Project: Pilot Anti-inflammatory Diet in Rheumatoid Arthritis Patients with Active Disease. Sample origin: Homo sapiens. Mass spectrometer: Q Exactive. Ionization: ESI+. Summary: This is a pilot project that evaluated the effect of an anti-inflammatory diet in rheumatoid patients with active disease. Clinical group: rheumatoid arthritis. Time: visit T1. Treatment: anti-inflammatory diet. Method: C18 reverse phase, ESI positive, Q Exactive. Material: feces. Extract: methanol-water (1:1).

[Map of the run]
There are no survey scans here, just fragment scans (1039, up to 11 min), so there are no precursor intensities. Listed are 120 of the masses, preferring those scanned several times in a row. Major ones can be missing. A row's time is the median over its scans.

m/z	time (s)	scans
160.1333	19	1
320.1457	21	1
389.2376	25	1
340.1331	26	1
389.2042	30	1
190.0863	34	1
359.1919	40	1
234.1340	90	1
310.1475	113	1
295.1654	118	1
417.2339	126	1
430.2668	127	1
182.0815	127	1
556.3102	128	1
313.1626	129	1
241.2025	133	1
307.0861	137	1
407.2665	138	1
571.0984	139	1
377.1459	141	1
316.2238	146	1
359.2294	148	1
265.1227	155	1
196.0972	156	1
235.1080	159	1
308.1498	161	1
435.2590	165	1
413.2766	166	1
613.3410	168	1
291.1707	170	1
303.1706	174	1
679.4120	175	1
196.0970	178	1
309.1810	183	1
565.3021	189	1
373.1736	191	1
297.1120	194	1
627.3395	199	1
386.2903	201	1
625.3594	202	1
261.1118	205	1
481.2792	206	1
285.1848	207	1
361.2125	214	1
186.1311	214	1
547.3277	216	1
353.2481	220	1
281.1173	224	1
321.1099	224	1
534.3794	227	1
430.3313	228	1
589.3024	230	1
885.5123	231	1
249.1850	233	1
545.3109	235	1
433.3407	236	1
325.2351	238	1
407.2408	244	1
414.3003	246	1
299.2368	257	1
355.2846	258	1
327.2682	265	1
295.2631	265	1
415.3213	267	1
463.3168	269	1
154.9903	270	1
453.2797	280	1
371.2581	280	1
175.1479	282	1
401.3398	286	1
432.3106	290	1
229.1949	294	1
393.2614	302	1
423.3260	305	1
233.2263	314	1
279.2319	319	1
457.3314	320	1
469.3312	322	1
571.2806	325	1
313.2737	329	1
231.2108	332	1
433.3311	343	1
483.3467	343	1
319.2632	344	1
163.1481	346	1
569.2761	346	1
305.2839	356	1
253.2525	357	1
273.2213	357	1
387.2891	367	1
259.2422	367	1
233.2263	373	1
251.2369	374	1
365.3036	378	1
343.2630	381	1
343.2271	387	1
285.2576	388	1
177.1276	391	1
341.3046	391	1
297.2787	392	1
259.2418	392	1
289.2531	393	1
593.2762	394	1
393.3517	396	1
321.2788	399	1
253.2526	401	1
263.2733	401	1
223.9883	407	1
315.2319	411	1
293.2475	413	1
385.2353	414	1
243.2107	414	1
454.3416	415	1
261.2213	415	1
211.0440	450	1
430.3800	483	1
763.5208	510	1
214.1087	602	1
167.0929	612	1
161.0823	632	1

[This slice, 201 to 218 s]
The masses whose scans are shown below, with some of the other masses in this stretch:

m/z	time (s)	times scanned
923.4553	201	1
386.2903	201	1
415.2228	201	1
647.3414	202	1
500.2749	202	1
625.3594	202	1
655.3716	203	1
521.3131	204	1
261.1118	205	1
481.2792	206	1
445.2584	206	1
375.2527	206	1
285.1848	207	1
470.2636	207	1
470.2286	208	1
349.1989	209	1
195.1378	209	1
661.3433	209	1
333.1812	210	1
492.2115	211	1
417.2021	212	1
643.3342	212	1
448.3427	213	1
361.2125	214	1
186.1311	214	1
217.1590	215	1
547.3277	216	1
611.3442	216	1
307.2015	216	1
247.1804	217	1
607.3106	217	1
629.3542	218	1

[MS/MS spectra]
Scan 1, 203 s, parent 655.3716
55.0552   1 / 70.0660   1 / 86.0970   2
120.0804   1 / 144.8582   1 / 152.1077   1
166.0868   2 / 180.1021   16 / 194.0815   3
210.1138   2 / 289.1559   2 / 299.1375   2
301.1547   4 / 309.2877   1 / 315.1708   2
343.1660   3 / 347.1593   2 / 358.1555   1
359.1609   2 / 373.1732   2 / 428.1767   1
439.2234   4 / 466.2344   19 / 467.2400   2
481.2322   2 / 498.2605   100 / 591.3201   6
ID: Ion formula probably C35H51N4O8+.
Peak assignments:
  591.3201 C33H43N4O6+
  498.2605 C27H36N3O6+ (C8H15NO2 lost)
  466.2344 C26H32N3O5+ (C9H19NO3 lost)
  301.1547 C17H21N2O3+
  180.1021 C10H14NO2+

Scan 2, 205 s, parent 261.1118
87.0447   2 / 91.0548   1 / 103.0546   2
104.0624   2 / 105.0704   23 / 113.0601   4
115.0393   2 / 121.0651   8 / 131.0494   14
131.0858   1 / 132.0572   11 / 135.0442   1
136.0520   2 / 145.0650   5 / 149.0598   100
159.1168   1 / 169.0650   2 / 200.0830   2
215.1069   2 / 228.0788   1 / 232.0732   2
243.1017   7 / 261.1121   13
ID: Ion formula C15H17O4+; adduct and structure open. Likely class: Prenol lipids.
Peak assignments:
  261.1121 precursor
  243.1017 C15H15O3+ (H2O lost)
  149.0598 C9H9O2+ (C6H8O2 lost)
  145.0650 C10H9O+ (C5H8O3 lost)
  132.0572 C9H8O+•
  131.0494 C9H7O+ (C6H10O3 lost)
  121.0651 C8H9O+ (C7H8O3 lost)
  113.0601 C6H9O2+ (C9H8O2 lost)
  105.0704 C8H9+ (C7H8O4 lost)

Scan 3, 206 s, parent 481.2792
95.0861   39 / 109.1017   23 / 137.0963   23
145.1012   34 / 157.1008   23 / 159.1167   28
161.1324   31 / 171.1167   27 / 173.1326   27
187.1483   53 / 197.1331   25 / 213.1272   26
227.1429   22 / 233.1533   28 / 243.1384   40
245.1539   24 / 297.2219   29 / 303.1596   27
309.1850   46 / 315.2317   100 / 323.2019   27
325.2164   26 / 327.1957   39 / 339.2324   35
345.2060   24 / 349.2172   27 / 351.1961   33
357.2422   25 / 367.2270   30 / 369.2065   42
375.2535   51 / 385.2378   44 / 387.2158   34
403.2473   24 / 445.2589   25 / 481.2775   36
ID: Ion formula probably C26H41O8+.
Peak assignments:
  481.2775 precursor
  445.2589 C26H37O6+ (2 H2O lost)
  385.2378 C24H33O4+
  375.2535 C23H35O4+ (C3H6O4 lost)
  369.2065 C23H29O4+
  367.2270 C24H31O3+
  357.2422 C23H33O3+ (C3H8O5 lost)
  351.1961 C23H27O3+
  349.2172 C24H29O2+
  345.2060 C21H29O4+ (C5H12O4 lost)
  339.2324 C23H31O2+
  315.2317 C21H31O2+ (C5H10O6 lost)
  303.1596 C18H23O4+ (C8H18O4 lost)
  297.2219 C21H29O+ (C5H12O7 lost)
  245.1539 C16H21O2+
  243.1384 C16H19O2+
  227.1429 C16H19O+
  213.1272 C15H17O+
  197.1331 C15H17+
  187.1483 C14H19+
  173.1326 C13H17+
  171.1167 C13H15+
  161.1324 C12H17+
  159.1167 C12H15+
  157.1008 C12H13+
  145.1012 C11H13+
  137.0963 C9H13O+
  109.1017 C8H13+
  95.0861 C7H11+

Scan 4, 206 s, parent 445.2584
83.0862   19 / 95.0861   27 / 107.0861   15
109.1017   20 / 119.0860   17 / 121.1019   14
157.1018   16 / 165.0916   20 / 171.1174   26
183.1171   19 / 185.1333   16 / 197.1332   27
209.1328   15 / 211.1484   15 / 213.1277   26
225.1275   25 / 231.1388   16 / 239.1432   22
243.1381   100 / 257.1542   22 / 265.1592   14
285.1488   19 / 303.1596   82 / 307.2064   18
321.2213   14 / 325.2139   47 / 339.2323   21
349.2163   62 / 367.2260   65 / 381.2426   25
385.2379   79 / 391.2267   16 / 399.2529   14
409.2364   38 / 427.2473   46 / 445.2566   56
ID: Neutral losses: CH2O2 to 399.2529, 3 H2O to 391.2267, C2H4O2 to 385.2379, CH2O2 + H2O to 381.2426. Low-mass fragments fit 171.1174 C13H15+, 157.1018 C12H13+, 121.1019 C9H13+, 119.0860 C9H11+, 109.1017 C8H13+, 107.0861 C8H11+, 95.0861 C7H11+, 83.0862 C6H11+.

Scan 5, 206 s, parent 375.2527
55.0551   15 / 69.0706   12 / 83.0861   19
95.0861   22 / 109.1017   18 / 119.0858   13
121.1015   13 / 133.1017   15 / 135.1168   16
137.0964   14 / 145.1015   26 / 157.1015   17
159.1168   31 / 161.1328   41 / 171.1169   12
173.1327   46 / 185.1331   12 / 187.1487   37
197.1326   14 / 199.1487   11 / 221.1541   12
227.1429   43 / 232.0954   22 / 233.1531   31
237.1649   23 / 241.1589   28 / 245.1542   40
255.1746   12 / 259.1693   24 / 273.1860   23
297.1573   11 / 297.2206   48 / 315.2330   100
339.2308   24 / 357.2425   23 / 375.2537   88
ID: Ion formula C23H35O4+; adduct and structure open.
Peak assignments:
  375.2537 precursor
  357.2425 C23H33O3+ (H2O lost)
  315.2330 C21H31O2+ (C2H4O2 lost)
  273.1860 C18H25O2+ (C5H10O2 lost)
  259.1693 C17H23O2+ (C6H12O2 lost)
  255.1746 C18H23O+ (C5H12O3 lost)
  245.1542 C16H21O2+ (C7H14O2 lost)
  241.1589 C17H21O+ (C6H14O3 lost)
  227.1429 C16H19O+ (C7H16O3 lost)
  221.1541 C14H21O2+ (C9H14O2 lost)
  199.1487 C15H19+ (C8H16O4 lost)
  197.1326 C15H17+ (C8H18O4 lost)
  187.1487 C14H19+ (C9H16O4 lost)
  185.1331 C14H17+ (C9H18O4 lost)
  173.1327 C13H17+
  171.1169 C13H15+
  161.1328 C12H17+
  159.1168 C12H15+
  157.1015 C12H13+
  145.1015 C11H13+
  137.0964 C9H13O+
  135.1168 C10H15+
  133.1017 C10H13+
  121.1015 C9H13+
  119.0858 C9H11+
  109.1017 C8H13+
  95.0861 C7H11+
  83.0861 C6H11+
  69.0706 C5H9+
  55.0551 C4H7+

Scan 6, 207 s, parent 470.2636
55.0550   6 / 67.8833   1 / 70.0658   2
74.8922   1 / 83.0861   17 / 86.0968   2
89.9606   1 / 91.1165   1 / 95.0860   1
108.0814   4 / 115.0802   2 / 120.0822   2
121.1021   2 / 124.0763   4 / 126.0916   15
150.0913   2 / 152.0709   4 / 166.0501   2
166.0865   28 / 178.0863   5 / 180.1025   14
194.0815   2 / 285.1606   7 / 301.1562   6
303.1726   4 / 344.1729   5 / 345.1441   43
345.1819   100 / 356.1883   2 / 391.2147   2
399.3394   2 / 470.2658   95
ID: Low-mass fragments fit 126.0916 C7H12NO+, 83.0861 C6H11+, 55.0550 C4H7+.

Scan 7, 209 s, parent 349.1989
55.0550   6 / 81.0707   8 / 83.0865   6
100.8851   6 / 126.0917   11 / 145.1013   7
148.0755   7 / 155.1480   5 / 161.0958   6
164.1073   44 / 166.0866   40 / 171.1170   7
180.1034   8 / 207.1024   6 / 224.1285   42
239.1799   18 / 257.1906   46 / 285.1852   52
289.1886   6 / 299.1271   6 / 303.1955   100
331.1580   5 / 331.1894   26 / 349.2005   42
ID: Ion formula probably C20H29O5+.
Peak assignments:
  349.2005 precursor
  303.1955 C19H27O3+ (CH2O2 lost)
  285.1852 C19H25O2+ (CH2O2 + H2O lost)
  257.1906 C18H25O+ (C2H4O4 lost)
  239.1799 C18H23+ (C2H6O5 lost)
  207.1024 C12H15O3+ (C8H14O2 lost)
  171.1170 C13H15+ (C7H14O5 lost)
  161.0958 C11H13O+ (C9H16O4 lost)
  145.1013 C11H13+
  83.0865 C6H11+
  81.0707 C6H9+
  55.0550 C4H7+
Structure candidates for C20H28O5 [M+H]+, most likely first:
  Gibberellin A53, C=C1CC23CC1(O)CCC2C1(C)CCCC(C)(C(=O)O)C1C3C(=O)O 0.32
  C=C1C(=O)OC23CCC4C(C)(C(=O)O)CCCC4(C)C2CCC1(O)C3 0.15
  C=C1CC23CCC1(O)CC2C1(C)CCCC(C)(C(=O)O)C1C3C(=O)O 0.04
  other 0.49

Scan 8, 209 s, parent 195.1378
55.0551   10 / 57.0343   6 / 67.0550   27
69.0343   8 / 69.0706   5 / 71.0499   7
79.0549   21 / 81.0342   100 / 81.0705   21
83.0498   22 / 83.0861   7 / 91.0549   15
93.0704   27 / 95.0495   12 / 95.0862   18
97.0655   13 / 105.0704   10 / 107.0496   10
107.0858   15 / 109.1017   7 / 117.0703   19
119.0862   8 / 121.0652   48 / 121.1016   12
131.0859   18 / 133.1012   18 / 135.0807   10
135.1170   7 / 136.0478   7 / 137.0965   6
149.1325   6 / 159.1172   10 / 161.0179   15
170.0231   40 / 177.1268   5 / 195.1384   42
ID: Likely formula C12H18O2 ([M+H]+, ion C12H19O2+).
Peak assignments:
  195.1384 precursor
  159.1172 C12H15+ (2 H2O lost)
  149.1325 C11H17+ (CH2O2 lost)
  137.0965 C9H13O+ (C3H6O lost)
  135.1170 C10H15+ (C2H4O2 lost)
  135.0807 C9H11O+ (C3H8O lost)
  133.1012 C10H13+ (C2H6O2 lost)
  131.0859 C10H11+
  121.1016 C9H13+ (C3H6O2 lost)
  121.0652 C8H9O+ (C4H10O lost)
  119.0862 C9H11+ (C3H8O2 lost)
  117.0703 C9H9+
  109.1017 C8H13+ (C4H6O2 lost)
  107.0858 C8H11+ (C4H8O2 lost)
  107.0496 C7H7O+ (C5H12O lost)
  105.0704 C8H9+ (C4H10O2 lost)
  97.0655 C6H9O+ (C6H10O lost)
  95.0862 C7H11+ (C5H8O2 lost)
  95.0495 C6H7O+ (C6H12O lost)
  93.0704 C7H9+ (C5H10O2 lost)
  91.0549 C7H7+ (C5H12O2 lost)
  83.0861 C6H11+ (C6H8O2 lost)
  83.0498 C5H7O+ (C7H12O lost)
  81.0705 C6H9+ (C6H10O2 lost)
  81.0342 C5H5O+ (C7H14O lost)
  79.0549 C6H7+ (C6H12O2 lost)
  71.0499 C4H7O+ (C8H12O lost)
  69.0706 C5H9+ (C7H10O2 lost)
  69.0343 C4H5O+ (C8H14O lost)
  67.0550 C5H7+ (C7H12O2 lost)
  57.0343 C3H5O+ (C9H14O lost)
  55.0551 C4H7+ (C8H12O2 lost)

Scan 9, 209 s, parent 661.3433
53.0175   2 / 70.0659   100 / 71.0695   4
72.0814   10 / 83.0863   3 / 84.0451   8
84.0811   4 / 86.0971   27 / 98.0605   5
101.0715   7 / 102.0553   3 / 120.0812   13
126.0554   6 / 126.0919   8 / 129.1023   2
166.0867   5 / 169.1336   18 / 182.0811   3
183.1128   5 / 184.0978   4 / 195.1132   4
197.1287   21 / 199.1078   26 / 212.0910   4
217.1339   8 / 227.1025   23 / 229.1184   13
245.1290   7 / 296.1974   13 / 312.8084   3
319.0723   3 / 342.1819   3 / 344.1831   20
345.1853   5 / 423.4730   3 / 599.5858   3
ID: Low-mass fragments fit 126.0919 C7H12NO+, 126.0554 C6H8NO2+, 120.0812 C8H10N+, 101.0715 C4H9N2O+, 86.0971 C5H12N+, 84.0451 C4H6NO+, 72.0814 C4H10N+, 70.0659 C4H8N+. Possible markers: 86.0971 (leucine or isoleucine immonium), 70.0659 (proline immonium).

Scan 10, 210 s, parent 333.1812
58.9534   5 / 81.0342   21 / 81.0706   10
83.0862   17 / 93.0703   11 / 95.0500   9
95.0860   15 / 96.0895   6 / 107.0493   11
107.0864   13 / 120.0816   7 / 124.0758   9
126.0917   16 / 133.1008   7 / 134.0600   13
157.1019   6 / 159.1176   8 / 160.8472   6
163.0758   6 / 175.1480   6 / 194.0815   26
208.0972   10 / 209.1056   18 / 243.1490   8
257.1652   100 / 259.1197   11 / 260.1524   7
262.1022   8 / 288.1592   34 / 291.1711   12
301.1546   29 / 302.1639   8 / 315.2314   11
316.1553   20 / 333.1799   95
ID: Ion formula probably C18H25N2O4+.
Peak assignments:
  333.1799 precursor
  316.1553 C18H22NO4+ (NH3 lost)
  301.1546 C17H21N2O3+ (CH4O lost)
  291.1711 C16H23N2O3+ (C2H2O lost)
  288.1592 C17H22NO3+ (CH3NO lost)
  257.1652 C16H21N2O+ (C2H4O3 lost)
  243.1490 C15H19N2O+ (C3H6O3 lost)
  209.1056 C11H15NO3+•
  208.0972 C11H14NO3+ (C7H11NO lost)
  194.0815 C10H12NO3+ (C8H13NO lost)
  175.1480 C13H19+ (C5H6N2O4 lost)
  163.0758 C10H11O2+ (C8H14N2O2 lost)
  159.1176 C12H15+ (C6H10N2O4 lost)
  157.1019 C12H13+ (C6H12N2O4 lost)
  134.0600 C8H8NO+ (C10H17NO3 lost)
  133.1008 C10H13+
  126.0917 C7H12NO+
  124.0758 C7H10NO+
  120.0816 C8H10N+
  107.0864 C8H11+
  107.0493 C7H7O+
  95.0860 C7H11+
  95.0500 C6H7O+
  93.0703 C7H9+
  83.0862 C6H11+
  81.0706 C6H9+
  81.0342 C5H5O+

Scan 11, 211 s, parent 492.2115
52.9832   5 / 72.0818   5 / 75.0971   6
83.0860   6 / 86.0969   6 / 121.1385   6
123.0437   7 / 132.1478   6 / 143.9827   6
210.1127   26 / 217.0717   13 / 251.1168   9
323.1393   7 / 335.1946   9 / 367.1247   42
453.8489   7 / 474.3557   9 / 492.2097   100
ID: Ion formula probably C25H29F3N3O4+. A better scan would help confirm this.

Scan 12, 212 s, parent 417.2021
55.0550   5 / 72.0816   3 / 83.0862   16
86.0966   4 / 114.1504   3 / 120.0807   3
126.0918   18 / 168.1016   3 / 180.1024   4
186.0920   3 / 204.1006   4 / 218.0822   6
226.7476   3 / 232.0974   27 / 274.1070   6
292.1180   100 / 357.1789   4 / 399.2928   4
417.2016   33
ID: Candidate ion formulas, none certain: C22H29N2O6+, score 0.79. If right, neutral C22H28N2O6, [M+H]+. Assuming C22H29N2O6+: assigned product ions: 292.1180 C15H18NO5+, 274.1070 C15H16NO4+, 232.0974 C13H14NO3+, 218.0822 C12H12NO3+, 180.1024 C10H14NO2+, 126.0918 C7H12NO+, 83.0862 C6H11+, 55.0550 C4H7+.

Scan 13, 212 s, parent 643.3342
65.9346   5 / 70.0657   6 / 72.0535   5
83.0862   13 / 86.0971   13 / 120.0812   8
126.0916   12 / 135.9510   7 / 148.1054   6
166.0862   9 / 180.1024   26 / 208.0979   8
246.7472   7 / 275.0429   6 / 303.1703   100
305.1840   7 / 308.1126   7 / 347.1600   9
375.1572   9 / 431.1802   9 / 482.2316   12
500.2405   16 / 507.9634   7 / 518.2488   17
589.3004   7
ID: Likely formula C33H46N4O9 ([M+H]+, ion C33H47N4O9+).
Peak assignments:
  500.2405 C26H34N3O7+ (C7H13NO2 lost)
  431.1802 C17H27N4O9+
  375.1572 C19H23N2O6+
  347.1600 C18H23N2O5+
  303.1703 C17H23N2O3+
  208.0979 C11H14NO3+
  180.1024 C10H14NO2+
  166.0862 C9H12NO2+
  126.0916 C7H12NO+
  120.0812 C8H10N+
  86.0971 C5H12N+
  83.0862 C6H11+
  70.0657 C4H8N+

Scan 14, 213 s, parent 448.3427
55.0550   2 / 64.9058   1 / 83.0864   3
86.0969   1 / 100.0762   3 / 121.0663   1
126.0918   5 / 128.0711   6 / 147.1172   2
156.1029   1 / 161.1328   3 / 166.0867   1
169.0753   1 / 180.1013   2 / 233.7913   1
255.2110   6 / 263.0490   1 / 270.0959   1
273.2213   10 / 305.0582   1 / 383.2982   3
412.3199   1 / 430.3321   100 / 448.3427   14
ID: Ion formula C27H46NO4+; adduct and structure open.
Peak assignments:
  448.3427 precursor
  430.3321 C27H44NO3+ (H2O lost)
  273.2213 C19H29O+ (C8H17NO3 lost)
  255.2110 C19H27+ (C8H19NO4 lost)
  128.0711 C6H10NO2+
  126.0918 C7H12NO+

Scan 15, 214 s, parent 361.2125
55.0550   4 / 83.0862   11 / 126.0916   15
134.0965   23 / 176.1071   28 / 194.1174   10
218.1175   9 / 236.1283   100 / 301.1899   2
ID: Candidate ion formulas, none certain: C20H29N2O4+, score 0.88. If right, neutral C20H28N2O4, [M+H]+. Assuming C20H29N2O4+: fragment formulas: 236.1283 C13H18NO3+, 218.1175 C13H16NO2+, 194.1174 C11H16NO2+, 176.1071 C11H14NO+, 134.0965 C9H12N+, 126.0916 C7H12NO+, 83.0862 C6H11+.

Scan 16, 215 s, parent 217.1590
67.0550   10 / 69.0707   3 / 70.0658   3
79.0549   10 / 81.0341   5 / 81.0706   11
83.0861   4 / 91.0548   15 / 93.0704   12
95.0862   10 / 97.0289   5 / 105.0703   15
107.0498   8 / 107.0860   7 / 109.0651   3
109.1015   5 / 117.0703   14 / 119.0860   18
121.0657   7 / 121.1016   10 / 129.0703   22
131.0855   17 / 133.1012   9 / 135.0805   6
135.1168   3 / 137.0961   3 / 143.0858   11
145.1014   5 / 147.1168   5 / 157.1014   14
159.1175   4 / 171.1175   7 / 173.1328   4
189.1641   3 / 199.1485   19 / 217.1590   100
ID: Precursor ion composition C15H21O+; no structure assigned.
Peak assignments:
  217.1590 precursor
  199.1485 C15H19+ (H2O lost)
  189.1641 C14H21+ (CO lost)
  173.1328 C13H17+ (C2H4O lost)
  171.1175 C13H15+ (C2H6O lost)
  159.1175 C12H15+ (C3H6O lost)
  157.1014 C12H13+ (C3H8O lost)
  147.1168 C11H15+ (C4H6O lost)
  145.1014 C11H13+ (C4H8O lost)
  143.0858 C11H11+ (C4H10O lost)
  137.0961 C9H13O+ (C6H8 lost)
  135.1168 C10H15+ (C5H6O lost)
  135.0805 C9H11O+ (C6H10 lost)
  133.1012 C10H13+ (C5H8O lost)
  131.0855 C10H11+ (C5H10O lost)
  129.0703 C10H9+ (C5H12O lost)
  121.1016 C9H13+ (C6H8O lost)
  121.0657 C8H9O+ (C7H12 lost)
  119.0860 C9H11+ (C6H10O lost)
  117.0703 C9H9+ (C6H12O lost)
  109.1015 C8H13+ (C7H8O lost)
  109.0651 C7H9O+ (C8H12 lost)
  107.0860 C8H11+ (C7H10O lost)
  107.0498 C7H7O+ (C8H14 lost)
  105.0703 C8H9+ (C7H12O lost)
  95.0862 C7H11+ (C8H10O lost)
  93.0704 C7H9+ (C8H12O lost)
  91.0548 C7H7+ (C8H14O lost)
  83.0861 C6H11+ (C9H10O lost)
  81.0706 C6H9+ (C9H12O lost)
  81.0341 C5H5O+ (C10H16 lost)
  79.0549 C6H7+ (C9H14O lost)
  69.0707 C5H9+ (C10H12O lost)
  67.0550 C5H7+ (C10H14O lost)

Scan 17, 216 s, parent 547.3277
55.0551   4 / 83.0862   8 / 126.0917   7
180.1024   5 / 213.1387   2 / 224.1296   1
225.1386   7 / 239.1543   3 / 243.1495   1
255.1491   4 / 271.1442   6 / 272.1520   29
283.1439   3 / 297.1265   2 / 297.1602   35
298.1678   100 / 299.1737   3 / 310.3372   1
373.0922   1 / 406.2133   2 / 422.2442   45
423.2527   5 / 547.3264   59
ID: Low-mass fragments fit 126.0917 C7H12NO+, 83.0862 C6H11+. Candidate ion formulas, none certain: C32H43N4O4+, score 0.08.

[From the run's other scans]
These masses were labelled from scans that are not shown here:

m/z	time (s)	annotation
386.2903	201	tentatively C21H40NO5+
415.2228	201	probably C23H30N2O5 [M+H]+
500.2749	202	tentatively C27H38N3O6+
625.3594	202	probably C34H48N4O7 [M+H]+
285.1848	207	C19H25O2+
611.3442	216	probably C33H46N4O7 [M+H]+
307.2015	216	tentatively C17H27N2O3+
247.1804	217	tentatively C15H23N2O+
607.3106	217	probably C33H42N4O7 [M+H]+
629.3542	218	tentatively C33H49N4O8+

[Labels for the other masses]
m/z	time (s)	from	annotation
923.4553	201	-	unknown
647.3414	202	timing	probably [M+Na]+ of the molecule that gives 625.3594 (C34H48N4O7)
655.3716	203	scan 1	tentatively C35H51N4O8+
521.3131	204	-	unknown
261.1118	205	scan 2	C15H17O4+
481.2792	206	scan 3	tentatively C26H41O8+
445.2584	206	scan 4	unknown
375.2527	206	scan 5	C23H35O4+
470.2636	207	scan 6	unknown
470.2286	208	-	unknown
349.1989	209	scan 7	tentatively C20H29O5+
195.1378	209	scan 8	probably C12H18O2 [M+H]+
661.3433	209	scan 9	unknown
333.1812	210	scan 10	tentatively C18H25N2O4+
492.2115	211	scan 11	tentatively C25H29F3N3O4+
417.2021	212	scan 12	unknown
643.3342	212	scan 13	probably C33H46N4O9 [M+H]+
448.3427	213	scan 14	C27H46NO4+
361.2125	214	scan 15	unknown
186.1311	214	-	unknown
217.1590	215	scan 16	C15H21O+
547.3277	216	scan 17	unknown

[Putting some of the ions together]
- At 202 s, 2 masses probably come from one molecule, C34H48N4O7: 625.3594 [M+H]+ and 647.3414 [M+Na]+.